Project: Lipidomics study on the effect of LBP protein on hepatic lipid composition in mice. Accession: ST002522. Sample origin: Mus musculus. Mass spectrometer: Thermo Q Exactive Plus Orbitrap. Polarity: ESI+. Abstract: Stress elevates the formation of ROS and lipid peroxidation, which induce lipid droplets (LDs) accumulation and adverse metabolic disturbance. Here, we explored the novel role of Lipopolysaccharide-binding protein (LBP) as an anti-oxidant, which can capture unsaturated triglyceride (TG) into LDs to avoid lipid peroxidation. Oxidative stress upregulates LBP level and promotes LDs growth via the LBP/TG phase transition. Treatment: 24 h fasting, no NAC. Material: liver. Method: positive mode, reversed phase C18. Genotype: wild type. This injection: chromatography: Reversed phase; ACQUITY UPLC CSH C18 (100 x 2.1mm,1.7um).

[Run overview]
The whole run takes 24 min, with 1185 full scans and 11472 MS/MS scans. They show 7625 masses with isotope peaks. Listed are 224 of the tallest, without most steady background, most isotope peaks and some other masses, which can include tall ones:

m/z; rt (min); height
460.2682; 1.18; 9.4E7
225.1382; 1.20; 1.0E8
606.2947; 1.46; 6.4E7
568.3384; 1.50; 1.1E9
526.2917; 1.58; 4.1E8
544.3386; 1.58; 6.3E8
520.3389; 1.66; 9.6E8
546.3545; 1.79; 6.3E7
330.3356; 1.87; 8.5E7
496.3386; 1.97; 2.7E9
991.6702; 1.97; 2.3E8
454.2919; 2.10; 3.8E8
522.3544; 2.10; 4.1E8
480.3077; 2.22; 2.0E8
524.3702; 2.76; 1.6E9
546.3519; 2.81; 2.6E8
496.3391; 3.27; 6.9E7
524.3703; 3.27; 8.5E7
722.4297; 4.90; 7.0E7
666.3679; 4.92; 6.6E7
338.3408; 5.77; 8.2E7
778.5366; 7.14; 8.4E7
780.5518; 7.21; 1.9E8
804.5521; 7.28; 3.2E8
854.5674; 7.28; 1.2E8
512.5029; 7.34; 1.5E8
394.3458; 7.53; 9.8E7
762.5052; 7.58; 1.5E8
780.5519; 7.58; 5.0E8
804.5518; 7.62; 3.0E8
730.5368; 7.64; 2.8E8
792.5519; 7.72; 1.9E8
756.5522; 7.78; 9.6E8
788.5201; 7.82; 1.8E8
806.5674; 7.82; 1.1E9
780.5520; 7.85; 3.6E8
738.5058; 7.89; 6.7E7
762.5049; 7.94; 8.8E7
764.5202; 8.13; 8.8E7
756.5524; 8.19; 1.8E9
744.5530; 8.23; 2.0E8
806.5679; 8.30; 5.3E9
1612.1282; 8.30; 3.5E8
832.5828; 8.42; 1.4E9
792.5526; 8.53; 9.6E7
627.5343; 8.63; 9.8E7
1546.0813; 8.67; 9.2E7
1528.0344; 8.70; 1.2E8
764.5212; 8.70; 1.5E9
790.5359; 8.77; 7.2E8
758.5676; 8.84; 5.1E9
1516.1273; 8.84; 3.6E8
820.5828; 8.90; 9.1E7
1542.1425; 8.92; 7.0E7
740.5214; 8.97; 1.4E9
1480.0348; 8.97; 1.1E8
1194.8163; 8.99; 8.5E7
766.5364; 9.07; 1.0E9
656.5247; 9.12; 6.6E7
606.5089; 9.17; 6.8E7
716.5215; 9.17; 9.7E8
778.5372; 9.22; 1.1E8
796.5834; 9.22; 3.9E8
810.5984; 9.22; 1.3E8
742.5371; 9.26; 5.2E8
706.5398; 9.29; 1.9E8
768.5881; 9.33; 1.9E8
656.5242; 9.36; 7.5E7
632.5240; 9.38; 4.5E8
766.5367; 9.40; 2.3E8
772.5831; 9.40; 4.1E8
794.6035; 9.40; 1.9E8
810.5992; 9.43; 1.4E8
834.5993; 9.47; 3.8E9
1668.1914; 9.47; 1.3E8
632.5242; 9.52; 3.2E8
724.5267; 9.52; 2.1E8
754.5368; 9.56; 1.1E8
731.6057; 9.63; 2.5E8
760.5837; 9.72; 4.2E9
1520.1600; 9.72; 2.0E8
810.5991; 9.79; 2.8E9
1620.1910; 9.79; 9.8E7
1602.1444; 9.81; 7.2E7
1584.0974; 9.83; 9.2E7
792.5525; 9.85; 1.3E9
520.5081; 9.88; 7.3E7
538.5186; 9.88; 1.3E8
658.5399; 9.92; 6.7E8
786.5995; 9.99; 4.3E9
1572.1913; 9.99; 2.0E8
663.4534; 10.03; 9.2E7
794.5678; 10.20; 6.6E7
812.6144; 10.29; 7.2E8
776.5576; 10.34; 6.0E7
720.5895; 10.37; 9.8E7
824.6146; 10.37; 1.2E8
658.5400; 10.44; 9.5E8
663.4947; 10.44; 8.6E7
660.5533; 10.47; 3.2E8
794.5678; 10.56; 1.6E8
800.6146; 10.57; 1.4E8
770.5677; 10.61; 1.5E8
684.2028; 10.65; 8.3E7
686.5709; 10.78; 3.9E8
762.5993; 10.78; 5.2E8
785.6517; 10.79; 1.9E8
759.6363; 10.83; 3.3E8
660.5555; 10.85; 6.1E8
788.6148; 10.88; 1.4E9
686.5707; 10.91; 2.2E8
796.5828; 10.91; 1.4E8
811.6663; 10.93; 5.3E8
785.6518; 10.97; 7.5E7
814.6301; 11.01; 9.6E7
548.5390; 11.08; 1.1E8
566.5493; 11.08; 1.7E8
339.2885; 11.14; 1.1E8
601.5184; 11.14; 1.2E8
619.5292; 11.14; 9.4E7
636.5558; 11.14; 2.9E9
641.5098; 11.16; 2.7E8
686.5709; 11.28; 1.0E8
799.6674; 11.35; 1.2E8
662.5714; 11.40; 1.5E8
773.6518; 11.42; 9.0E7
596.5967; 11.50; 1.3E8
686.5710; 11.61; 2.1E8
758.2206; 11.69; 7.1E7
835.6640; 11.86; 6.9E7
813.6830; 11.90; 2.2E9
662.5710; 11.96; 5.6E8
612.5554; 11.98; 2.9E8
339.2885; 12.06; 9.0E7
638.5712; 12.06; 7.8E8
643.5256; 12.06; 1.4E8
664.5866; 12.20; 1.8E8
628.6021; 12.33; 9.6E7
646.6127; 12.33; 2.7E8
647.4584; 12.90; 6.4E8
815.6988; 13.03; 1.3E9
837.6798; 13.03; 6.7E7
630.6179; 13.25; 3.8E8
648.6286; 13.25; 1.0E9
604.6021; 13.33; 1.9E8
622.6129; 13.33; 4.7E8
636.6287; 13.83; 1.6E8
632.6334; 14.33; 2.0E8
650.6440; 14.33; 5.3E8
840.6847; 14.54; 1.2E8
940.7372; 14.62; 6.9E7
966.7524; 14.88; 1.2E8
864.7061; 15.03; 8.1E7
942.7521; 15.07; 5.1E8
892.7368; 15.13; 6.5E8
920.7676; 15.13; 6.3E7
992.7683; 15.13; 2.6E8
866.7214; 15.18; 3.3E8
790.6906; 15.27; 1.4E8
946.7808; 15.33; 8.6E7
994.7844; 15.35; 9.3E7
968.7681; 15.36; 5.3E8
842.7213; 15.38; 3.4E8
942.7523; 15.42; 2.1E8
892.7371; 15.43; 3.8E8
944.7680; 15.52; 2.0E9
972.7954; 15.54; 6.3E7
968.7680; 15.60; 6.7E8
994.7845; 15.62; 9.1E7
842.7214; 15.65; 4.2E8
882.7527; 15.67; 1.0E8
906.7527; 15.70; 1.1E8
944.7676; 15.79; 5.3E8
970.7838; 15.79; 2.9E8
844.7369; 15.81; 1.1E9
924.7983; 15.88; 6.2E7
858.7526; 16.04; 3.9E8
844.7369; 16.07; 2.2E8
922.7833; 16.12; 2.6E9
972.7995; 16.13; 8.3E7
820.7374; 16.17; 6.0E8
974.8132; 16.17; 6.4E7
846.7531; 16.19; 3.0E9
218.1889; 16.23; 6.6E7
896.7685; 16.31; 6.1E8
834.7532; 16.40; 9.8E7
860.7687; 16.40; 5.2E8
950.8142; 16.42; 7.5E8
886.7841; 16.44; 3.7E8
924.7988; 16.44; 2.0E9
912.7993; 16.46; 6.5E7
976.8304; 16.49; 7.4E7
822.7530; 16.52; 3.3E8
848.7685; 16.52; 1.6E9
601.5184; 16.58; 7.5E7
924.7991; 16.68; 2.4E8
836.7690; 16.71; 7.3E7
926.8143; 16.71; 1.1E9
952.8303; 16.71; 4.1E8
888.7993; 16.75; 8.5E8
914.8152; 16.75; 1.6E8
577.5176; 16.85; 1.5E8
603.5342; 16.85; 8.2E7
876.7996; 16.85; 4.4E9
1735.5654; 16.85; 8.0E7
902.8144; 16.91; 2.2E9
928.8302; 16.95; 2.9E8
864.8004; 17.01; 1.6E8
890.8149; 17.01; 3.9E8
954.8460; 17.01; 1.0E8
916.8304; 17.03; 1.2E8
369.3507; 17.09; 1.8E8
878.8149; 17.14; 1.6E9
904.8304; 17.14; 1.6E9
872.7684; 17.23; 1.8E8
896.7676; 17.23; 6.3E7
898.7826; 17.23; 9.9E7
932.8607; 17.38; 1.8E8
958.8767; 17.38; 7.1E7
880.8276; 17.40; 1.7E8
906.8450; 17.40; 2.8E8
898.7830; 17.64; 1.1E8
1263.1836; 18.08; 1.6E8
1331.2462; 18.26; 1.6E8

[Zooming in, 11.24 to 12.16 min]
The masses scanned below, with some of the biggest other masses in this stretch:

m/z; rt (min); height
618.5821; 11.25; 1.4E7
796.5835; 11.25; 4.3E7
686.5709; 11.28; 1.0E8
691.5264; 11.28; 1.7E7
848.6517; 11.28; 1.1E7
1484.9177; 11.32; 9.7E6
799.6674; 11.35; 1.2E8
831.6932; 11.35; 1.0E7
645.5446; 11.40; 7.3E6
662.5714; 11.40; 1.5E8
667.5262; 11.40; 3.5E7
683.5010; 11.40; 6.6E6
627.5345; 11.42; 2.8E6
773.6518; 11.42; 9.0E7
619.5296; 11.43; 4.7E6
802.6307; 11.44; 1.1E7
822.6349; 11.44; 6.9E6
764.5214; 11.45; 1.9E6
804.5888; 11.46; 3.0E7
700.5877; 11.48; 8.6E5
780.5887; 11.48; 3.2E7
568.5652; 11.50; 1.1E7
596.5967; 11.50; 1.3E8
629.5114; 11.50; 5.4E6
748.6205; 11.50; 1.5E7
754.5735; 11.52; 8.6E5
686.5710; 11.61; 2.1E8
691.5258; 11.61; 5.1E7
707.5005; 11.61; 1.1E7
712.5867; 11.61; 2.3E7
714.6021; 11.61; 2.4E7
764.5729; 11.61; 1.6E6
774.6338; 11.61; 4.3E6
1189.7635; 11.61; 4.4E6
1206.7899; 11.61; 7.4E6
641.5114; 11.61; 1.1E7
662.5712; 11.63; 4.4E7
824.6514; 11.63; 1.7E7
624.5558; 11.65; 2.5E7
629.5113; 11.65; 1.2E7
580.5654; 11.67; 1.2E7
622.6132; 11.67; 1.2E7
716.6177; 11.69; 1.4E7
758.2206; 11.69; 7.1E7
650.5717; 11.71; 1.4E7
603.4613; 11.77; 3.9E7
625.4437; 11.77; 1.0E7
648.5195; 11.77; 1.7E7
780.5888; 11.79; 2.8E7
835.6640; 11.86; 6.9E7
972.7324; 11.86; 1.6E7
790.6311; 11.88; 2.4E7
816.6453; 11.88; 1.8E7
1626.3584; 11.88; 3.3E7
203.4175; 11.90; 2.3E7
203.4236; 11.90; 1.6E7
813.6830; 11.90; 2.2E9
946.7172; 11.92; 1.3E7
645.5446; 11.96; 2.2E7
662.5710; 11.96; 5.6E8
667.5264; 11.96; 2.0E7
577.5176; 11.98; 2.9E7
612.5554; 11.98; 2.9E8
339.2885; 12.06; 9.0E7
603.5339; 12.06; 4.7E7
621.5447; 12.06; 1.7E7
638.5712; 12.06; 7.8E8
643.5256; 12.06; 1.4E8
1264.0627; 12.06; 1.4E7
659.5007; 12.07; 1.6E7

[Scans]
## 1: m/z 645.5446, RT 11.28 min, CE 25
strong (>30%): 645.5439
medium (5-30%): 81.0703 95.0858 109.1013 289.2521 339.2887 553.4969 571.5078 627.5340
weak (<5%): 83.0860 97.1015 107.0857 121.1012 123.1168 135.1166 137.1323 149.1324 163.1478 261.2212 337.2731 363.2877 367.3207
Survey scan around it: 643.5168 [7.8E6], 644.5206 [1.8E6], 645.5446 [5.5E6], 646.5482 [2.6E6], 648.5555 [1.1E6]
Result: Best ion formula, uncertain: C41H73O5+. Estimated probability 0.86.
Peak assignments:
645.5439 C41H73O5+ (precursor)
627.5340 C41H71O4+
571.5078 C38H67O3+
553.4969 C38H65O2+
367.3207 C23H43O3+
339.2887 C21H39O3+
337.2731 C21H37O3+
289.2521 C20H33O+
261.2212 C18H29O+
163.1478 C12H19+
149.1324 C11H17+
137.1323 C10H17+
135.1166 C10H15+
123.1168 C9H15+
121.1012 C9H13+
109.1013 C8H13+
107.0857 C8H11+
97.1015 C7H13+
95.0858 C7H11+
83.0860 C6H11+
81.0703 C6H9+

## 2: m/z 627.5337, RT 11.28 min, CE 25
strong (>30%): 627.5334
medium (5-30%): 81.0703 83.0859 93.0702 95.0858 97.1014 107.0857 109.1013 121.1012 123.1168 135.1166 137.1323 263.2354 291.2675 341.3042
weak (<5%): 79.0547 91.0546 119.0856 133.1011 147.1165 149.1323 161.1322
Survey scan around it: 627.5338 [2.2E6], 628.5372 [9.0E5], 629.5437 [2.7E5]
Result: C41H71O4+; most likely C41H72O5 as [M+H-H2O]+. No structure assigned. Estimated probability 0.83. Class: Glycerolipids.
Peak assignments:
627.5334 C41H71O4+ (precursor)
341.3042 C21H41O3+
161.1322 C12H17+
149.1323 C11H17+
147.1165 C11H15+
137.1323 C10H17+
135.1166 C10H15+
133.1011 C10H13+
123.1168 C9H15+
121.1012 C9H13+
119.0856 C9H11+
109.1013 C8H13+
107.0857 C8H11+
97.1014 C7H13+
95.0858 C7H11+
93.0702 C7H9+
91.0546 C7H7+
83.0859 C6H11+
81.0703 C6H9+
79.0547 C6H7+

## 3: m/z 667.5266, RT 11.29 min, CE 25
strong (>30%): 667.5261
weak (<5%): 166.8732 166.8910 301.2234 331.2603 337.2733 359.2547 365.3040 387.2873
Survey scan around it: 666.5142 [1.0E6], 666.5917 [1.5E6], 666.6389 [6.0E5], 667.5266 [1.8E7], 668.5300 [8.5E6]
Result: Appears at about the same time as scan 1, and the two masses fit one molecule, C41H72O5, as [M+H]+ there and [M+Na]+ here. The ion is then C41H72NaO5+.
Peak assignments:
667.5261 C41H72NaO5+ (precursor)
387.2873 C23H40NaO3+
365.3040 C21H42NaO3+
331.2603 C20H36NaO2+

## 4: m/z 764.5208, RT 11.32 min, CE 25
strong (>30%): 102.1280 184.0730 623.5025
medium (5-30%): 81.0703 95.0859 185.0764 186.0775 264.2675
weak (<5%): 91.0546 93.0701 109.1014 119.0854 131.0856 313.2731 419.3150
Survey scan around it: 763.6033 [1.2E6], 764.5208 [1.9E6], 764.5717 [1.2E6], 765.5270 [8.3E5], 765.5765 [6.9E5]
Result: Ion formula C43H75NO8P+; adduct and structure open. Estimated probability 0.99. Class: Glycerophospholipids.
Peak assignments:
313.2731 C19H37O3+
184.0730 C5H15NO4P+
131.0856 C10H11+
109.1014 C8H13+
102.1280 C6H16N+
95.0859 C7H11+
93.0701 C7H9+
91.0546 C7H7+
81.0703 C6H9+

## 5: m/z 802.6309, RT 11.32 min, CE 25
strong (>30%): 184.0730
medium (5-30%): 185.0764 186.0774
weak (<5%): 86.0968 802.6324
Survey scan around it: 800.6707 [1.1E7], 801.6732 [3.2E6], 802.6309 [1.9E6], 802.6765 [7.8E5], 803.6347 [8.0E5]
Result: PC 37:1, C45H88NO8P, [M+H]+; phosphatidylcholine by its class-specific fragments. Only the total of carbons and double bonds is known.
Peak assignments:
802.6324 C45H89NO8P+ (precursor)
184.0730 C5H15NO4P+

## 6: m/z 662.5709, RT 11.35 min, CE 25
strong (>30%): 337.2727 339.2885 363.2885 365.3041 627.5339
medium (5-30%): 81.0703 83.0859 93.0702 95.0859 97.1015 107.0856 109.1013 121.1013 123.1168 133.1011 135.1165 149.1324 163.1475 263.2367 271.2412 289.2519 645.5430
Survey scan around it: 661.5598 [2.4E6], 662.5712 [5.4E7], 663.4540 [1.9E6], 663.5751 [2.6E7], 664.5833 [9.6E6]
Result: Appears at about the same time as scan 3, and the two masses fit one molecule, C41H72O5, as [M+Na]+ there and [M+NH4]+ here. [M+NH4]+ of DG 38:4, C41H72O5 (rule-based lipid annotation).
Peak assignments:
627.5339 C41H71O4+
365.3041 C23H41O3+
363.2885 C23H39O3+
339.2885 C21H39O3+
289.2519 C20H33O+
263.2367 C18H31O+
163.1475 C12H19+
149.1324 C11H17+
135.1165 C10H15+
133.1011 C10H13+
123.1168 C9H15+
121.1013 C9H13+
109.1013 C8H13+
107.0856 C8H11+
97.1015 C7H13+
95.0859 C7H11+
93.0702 C7H9+
83.0859 C6H11+
81.0703 C6H9+

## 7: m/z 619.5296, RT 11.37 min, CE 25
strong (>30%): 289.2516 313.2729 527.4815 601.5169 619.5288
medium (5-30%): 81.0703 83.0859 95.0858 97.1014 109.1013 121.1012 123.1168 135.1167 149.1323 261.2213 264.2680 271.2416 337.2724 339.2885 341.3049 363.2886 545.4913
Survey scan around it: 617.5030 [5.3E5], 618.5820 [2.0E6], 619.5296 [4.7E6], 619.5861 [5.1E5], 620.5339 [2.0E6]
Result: Best ion formula, uncertain: C39H71O5+. Estimated probability 0.86. Class: Glycerolipids.
Peak assignments:
619.5288 C39H71O5+ (precursor)
527.4815 C36H63O2+
363.2886 C23H39O3+
341.3049 C21H41O3+
339.2885 C21H39O3+
313.2729 C19H37O3+
271.2416 C20H31+
261.2213 C18H29O+
149.1323 C11H17+
135.1167 C10H15+
123.1168 C9H15+
121.1012 C9H13+
109.1013 C8H13+
97.1014 C7H13+
95.0858 C7H11+
83.0859 C6H11+
81.0703 C6H9+

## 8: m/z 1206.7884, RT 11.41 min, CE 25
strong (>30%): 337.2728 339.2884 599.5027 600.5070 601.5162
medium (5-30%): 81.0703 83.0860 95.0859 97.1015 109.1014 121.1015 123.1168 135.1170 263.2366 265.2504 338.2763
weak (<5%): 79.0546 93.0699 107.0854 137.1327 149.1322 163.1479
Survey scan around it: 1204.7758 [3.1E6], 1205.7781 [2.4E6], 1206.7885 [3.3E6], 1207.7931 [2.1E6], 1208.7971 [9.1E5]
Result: Best ion formula, uncertain: C63H118NO16P2+.

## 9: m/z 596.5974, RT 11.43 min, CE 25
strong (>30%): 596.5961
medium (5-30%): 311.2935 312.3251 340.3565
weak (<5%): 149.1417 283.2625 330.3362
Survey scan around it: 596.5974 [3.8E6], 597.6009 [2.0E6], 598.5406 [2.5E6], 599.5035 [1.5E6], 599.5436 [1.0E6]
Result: Best ion formula, uncertain: C38H78NO3+. The call may need more than this one scan.

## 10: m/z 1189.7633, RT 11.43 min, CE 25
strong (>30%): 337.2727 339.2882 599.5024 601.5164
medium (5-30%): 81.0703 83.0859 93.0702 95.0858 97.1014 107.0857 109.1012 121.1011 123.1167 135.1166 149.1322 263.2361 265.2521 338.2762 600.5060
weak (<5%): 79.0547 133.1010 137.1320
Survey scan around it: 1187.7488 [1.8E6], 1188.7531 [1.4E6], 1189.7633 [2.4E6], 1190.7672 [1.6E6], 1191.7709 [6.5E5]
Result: Low-mass fragments fit 149.1322 C11H17+, 135.1166 C10H15+, 123.1167 C9H15+, 121.1011 C9H13+, 109.1012 C8H13+, 107.0857 C8H11+, 97.1014 C7H13+, 95.0858 C7H11+, 93.0702 C7H9+, 83.0859 C6H11+, 81.0703 C6H9+.

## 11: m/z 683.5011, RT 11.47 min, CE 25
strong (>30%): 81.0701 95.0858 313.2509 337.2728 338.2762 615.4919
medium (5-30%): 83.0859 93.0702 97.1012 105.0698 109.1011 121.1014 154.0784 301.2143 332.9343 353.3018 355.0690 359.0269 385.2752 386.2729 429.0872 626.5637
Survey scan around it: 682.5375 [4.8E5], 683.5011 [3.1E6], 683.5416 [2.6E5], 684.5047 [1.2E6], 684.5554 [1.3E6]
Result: Appears at about the same time as scan 6, and the two masses fit one molecule, C41H72O5, as [M+NH4]+ there and [M+K]+ here. That would make the ion C41H72KO5+.

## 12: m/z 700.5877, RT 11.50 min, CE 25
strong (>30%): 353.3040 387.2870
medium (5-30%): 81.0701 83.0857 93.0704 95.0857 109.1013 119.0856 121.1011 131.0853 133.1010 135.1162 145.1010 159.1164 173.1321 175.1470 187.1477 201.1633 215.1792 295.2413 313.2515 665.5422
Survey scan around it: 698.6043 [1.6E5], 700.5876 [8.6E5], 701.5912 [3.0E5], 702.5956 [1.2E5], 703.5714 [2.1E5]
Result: Ion formula C44H78NO5+; adduct and structure open.

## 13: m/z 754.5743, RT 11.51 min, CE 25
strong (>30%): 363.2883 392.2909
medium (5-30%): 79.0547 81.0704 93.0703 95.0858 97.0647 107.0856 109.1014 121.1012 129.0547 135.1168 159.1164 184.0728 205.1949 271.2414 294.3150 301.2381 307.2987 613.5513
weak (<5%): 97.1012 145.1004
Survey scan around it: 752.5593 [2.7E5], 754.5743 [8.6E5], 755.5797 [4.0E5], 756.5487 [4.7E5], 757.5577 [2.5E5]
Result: Ion formula C43H81NO7P+; adduct and structure open.

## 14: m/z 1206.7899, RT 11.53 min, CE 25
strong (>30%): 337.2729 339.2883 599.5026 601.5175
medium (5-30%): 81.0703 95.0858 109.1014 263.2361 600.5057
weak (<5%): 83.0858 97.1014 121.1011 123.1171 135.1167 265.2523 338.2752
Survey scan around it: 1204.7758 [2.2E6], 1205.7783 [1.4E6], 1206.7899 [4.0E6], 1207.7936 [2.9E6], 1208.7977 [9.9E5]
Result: Best ion formula, uncertain: C63H118NO16P2+. Some main peaks are unassigned, so the spectrum may be mixed.

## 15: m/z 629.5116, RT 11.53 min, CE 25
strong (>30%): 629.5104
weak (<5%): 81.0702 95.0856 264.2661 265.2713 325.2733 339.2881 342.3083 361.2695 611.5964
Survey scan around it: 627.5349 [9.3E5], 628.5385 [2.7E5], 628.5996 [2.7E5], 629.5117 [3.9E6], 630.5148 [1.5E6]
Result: Ion formula C38H70NaO5+; adduct and structure open. Another ion of the same compound would help confirm this.

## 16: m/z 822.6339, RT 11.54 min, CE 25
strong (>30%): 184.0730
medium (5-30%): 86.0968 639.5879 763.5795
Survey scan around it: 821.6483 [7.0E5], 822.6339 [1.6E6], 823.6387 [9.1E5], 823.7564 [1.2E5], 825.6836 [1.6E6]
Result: A weak lead: PC O-40:5, C48H88NO7P, [M+H]+. Estimated probability 0.56.
Peak assignments:
184.0730 C5H15NO4P+
86.0968 C5H12N+

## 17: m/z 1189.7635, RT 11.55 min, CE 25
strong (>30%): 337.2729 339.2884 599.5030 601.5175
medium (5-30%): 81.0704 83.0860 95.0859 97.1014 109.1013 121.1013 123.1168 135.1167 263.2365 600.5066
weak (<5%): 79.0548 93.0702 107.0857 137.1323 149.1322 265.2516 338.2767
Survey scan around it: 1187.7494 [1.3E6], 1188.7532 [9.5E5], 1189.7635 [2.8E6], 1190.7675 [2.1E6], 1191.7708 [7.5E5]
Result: Best ion formula, uncertain: C63H115O16P2+.

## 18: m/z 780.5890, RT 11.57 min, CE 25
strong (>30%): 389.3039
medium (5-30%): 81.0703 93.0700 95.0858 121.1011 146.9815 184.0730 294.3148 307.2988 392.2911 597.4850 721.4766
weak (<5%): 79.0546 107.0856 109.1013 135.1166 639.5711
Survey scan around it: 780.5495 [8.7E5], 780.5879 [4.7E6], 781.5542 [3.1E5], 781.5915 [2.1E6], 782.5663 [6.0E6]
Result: Ion formula C45H83NO7P+; adduct and structure open.

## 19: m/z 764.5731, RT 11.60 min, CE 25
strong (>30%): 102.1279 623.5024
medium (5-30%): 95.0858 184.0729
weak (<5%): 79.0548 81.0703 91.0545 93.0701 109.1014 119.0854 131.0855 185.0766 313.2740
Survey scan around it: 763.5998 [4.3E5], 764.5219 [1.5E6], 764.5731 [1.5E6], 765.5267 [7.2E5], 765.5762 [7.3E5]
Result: Low-mass fragments fit 102.1279 C6H16N+, 95.0858 C7H11+. The spectrum may be mixed.

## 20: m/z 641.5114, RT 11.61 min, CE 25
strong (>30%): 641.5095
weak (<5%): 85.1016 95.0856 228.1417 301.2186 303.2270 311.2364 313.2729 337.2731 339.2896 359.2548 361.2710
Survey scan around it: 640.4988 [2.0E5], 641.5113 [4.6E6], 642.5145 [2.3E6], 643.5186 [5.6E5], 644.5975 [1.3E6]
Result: C39H70NaO5+; most likely C39H70O5 as [M+Na]+. No structure assigned. Estimated probability 0.90. Class: Glycerolipids. This scan alone may not settle the call.
Peak assignments:
641.5095 C39H70NaO5+ (precursor)
361.2710 C21H38NaO3+
359.2548 C21H36NaO3+
339.2896 C21H39O3+
95.0856 C7H11+
85.1016 C6H13+

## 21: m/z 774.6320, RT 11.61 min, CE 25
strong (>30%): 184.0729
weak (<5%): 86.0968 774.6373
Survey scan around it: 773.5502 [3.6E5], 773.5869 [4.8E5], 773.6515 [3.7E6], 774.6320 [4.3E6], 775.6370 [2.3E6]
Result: Likely the lipid PC O-36:1 (C44H88NO7P, [M+H]+). This scan alone may not settle the call. Estimated probability 0.86.
Peak assignments:
774.6373 C44H89NO7P+ (precursor)
184.0729 C5H15NO4P+

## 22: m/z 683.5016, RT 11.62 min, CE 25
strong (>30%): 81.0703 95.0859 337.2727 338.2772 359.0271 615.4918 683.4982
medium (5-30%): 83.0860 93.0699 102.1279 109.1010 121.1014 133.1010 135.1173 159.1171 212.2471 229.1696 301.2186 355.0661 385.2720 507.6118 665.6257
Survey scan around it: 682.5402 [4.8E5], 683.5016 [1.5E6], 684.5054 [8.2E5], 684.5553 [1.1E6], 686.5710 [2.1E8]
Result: This mass peaks at the same time as that of scan 6, and the two masses fit one molecule, C41H72O5, as [M+NH4]+ there and [M+K]+ here. The ion is then C41H72KO5+.

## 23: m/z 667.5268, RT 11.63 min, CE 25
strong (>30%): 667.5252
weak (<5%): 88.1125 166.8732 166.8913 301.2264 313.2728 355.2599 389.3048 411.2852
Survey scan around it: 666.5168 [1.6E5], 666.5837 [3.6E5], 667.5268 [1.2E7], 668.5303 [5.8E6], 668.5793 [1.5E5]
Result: This mass peaks at the same time as that of scan 6, and the two masses fit one molecule, C41H72O5, as [M+NH4]+ there and [M+Na]+ here. The ion is then C41H72NaO5+.

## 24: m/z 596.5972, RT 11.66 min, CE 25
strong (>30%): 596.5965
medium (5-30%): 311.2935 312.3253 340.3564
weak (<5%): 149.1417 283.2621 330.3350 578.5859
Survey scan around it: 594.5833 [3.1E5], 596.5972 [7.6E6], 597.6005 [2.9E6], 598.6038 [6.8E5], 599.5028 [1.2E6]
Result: Ion formula C38H78NO3+; adduct and structure open. This scan alone may not settle the call.

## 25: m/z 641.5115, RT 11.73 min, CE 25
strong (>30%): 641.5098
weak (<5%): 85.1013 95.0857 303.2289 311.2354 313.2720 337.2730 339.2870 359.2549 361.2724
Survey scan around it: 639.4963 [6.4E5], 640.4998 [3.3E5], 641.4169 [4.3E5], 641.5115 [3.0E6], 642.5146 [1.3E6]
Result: C39H70NaO5+; most likely C39H70O5 as [M+Na]+. No structure assigned. Estimated probability 0.90. Class: Glycerolipids. This scan alone may not settle the call.
Peak assignments:
641.5098 C39H70NaO5+ (precursor)
361.2724 C21H38NaO3+
359.2549 C21H36NaO3+
339.2870 C19H40NaO3+
311.2354 C20H32NaO+
303.2289 C18H32NaO2+
95.0857 C7H11+
85.1013 C6H13+

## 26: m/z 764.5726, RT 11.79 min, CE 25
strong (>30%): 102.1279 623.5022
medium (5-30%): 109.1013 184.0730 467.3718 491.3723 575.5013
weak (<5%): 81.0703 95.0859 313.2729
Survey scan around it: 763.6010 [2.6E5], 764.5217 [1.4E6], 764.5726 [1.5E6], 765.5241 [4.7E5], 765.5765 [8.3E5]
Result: Low-mass fragments fit 109.1013 C8H13+, 102.1279 C6H16N+. The spectrum may be mixed.

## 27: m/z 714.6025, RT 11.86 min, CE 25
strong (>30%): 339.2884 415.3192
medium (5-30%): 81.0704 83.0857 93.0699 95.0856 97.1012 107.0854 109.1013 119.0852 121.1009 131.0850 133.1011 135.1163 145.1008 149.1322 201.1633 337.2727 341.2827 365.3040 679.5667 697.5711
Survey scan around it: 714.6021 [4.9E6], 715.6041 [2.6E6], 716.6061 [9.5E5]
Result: DG 18:1_24:5, C45H76O5, [M+NH4]+; diacylglycerol by its class-specific fragments.
Peak assignments:
679.5667 C45H75O4+
201.1633 C15H21+
149.1322 C11H17+
145.1008 C11H13+
135.1163 C10H15+
133.1011 C10H13+
131.0850 C10H11+
121.1009 C9H13+
119.0852 C9H11+
109.1013 C8H13+
107.0854 C8H11+
97.1012 C7H13+
95.0856 C7H11+
93.0699 C7H9+
83.0857 C6H11+
81.0704 C6H9+

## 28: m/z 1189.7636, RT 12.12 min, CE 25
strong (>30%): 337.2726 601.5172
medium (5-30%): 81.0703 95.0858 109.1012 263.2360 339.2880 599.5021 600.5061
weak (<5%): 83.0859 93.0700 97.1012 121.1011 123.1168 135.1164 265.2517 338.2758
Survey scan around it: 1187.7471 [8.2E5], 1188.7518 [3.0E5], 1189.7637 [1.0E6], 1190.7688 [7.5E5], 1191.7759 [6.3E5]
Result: Low-mass fragments fit 109.1012 C8H13+, 95.0858 C7H11+, 81.0703 C6H9+.

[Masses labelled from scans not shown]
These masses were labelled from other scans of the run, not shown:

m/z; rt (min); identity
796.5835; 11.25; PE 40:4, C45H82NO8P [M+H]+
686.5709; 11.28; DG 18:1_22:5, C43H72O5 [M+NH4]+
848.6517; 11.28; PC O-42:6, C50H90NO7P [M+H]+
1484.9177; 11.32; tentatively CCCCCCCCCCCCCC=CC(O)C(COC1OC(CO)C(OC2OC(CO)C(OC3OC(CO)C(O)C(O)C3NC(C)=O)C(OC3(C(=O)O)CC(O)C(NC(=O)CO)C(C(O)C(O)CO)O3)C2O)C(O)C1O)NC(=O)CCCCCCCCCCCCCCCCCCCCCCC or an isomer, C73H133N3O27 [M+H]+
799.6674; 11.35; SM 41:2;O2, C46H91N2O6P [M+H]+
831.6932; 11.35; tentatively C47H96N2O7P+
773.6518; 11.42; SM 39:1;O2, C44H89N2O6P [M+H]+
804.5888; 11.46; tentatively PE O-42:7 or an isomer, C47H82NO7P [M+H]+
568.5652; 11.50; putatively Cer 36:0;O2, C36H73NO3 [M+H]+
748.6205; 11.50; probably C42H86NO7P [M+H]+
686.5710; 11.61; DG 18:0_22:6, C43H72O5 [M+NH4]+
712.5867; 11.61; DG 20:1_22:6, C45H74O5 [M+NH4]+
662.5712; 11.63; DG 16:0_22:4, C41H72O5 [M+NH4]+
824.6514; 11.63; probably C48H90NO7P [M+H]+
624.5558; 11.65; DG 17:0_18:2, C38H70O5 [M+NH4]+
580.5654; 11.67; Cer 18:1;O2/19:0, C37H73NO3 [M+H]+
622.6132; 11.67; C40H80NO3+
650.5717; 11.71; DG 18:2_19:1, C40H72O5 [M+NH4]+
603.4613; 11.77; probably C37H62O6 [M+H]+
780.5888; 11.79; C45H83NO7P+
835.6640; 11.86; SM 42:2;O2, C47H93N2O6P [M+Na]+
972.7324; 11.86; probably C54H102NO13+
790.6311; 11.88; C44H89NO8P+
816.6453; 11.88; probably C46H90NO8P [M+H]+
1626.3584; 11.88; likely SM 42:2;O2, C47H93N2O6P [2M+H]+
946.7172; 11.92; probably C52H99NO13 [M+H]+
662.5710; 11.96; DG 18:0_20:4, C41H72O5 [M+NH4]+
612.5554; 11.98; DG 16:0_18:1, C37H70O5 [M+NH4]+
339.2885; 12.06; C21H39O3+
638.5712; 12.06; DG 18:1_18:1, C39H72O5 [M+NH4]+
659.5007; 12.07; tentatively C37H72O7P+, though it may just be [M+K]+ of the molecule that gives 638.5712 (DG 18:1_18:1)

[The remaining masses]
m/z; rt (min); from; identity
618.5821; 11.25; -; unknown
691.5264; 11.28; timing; probably [M+Na]+ of the molecule that gives 686.5709 (DG 18:1_22:5)
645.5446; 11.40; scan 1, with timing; probably [M+H]+ of the molecule that gives 662.5714 (DG 38:4)
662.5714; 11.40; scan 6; DG 38:4, C41H72O5 [M+NH4]+
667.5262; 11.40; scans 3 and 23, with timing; probably [M+Na]+ of the molecule that gives 662.5714 (DG 38:4)
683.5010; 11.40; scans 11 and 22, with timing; probably [M+K]+ of the molecule that gives 662.5714 (DG 38:4)
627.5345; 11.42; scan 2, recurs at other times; probably C41H72O5 [M+H-H2O]+ (perhaps background, or a peak's tail)
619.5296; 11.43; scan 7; tentatively C39H71O5+
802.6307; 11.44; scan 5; PC 37:1, C45H88NO8P [M+H]+
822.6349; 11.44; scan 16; tentatively PC O-40:5, C48H88NO7P [M+H]+
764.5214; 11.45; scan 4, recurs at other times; C43H75NO8P+ (perhaps background, or a peak's tail)
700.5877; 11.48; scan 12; probably C44H78NO5+
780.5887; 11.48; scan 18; probably C45H83NO7P+
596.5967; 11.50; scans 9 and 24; tentatively C38H78NO3+
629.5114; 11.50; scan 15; probably C38H70NaO5+
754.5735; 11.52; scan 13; probably C43H81NO7P+
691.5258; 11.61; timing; probably [M+Na]+ of the molecule that gives 686.5710 (DG 18:0_22:6)
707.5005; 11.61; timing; probably [M+K]+ of the molecule that gives 686.5710 (DG 18:0_22:6)
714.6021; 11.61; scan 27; DG 18:1_24:5, C45H76O5 [M+NH4]+
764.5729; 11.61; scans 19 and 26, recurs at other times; unknown (perhaps background, or a peak's tail)
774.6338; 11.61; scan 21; likely PC O-36:1, C44H88NO7P [M+H]+
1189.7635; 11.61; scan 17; tentatively C63H115O16P2+
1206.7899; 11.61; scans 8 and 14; tentatively C63H118NO16P2+
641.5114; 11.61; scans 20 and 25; probably C39H70O5 [M+Na]+
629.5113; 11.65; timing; probably [M+Na]+ of the molecule that gives 624.5558 (DG 17:0_18:2)
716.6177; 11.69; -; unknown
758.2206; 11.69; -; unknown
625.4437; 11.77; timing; probably [M+Na]+ of the molecule that gives 603.4613 (C37H62O6)
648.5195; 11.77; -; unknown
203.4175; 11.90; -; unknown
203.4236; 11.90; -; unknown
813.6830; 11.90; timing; probably [M+H]+ of the molecule that gives 1626.3584 (likely SM 42:2;O2)
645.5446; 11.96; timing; probably [M+H]+ of the molecule that gives 662.5710 (DG 18:0_20:4)
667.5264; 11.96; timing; probably [M+Na]+ of the molecule that gives 662.5710 (DG 18:0_20:4)
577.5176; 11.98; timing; probably [M+H-H2O]+ of the molecule that gives 612.5554 (DG 16:0_18:1)
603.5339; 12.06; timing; probably [M+H-H2O]+ of the molecule that gives 638.5712 (DG 18:1_18:1)
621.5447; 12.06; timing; probably [M+H]+ of the molecule that gives 638.5712 (DG 18:1_18:1)
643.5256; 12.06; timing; probably [M+Na]+ of the molecule that gives 638.5712 (DG 18:1_18:1)
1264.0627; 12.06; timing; probably [2M+Na]+ of the molecule that gives 638.5712 (DG 18:1_18:1)

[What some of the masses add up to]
- At 11.28 min, 2 masses probably come from one molecule, DG 18:1_22:5 (C43H72O5): 686.5709 [M+NH4]+ and 691.5264 [M+Na]+.
- At 11.40 min, 4 masses probably come from one molecule, DG 38:4 (C41H72O5): 662.5714 [M+NH4]+, 645.5446 [M+H]+, 667.5262 [M+Na]+ and 683.5010 [M+K]+.
- At 11.61 min, 3 masses probably come from one molecule, DG 18:0_22:6 (C43H72O5): 686.5710 [M+NH4]+, 691.5258 [M+Na]+ and 707.5005 [M+K]+.
- At 11.65 min, 2 masses probably come from one molecule, DG 17:0_18:2 (C38H70O5): 624.5558 [M+NH4]+ and 629.5113 [M+Na]+.
- At 11.77 min, 2 masses probably come from one molecule, C37H62O6: 603.4613 [M+H]+ and 625.4437 [M+Na]+.
- At 11.88 min, 2 masses probably come from one molecule, likely SM 42:2;O2 (C47H93N2O6P): 1626.3584 [2M+H]+ and 813.6830 [M+H]+.
- At 11.96 min, 3 masses probably come from one molecule, DG 18:0_20:4 (C41H72O5): 662.5710 [M+NH4]+, 645.5446 [M+H]+ and 667.5264 [M+Na]+.
- At 11.98 min, 2 masses probably come from one molecule, DG 16:0_18:1 (C37H70O5): 612.5554 [M+NH4]+ and 577.5176 [M+H-H2O]+.
- At 12.06 min, 5 masses probably come from one molecule, DG 18:1_18:1 (C39H72O5): 638.5712 [M+NH4]+, 621.5447 [M+H]+, 643.5256 [M+Na]+, 603.5339 [M+H-H2O]+ and 1264.0627 [2M+Na]+.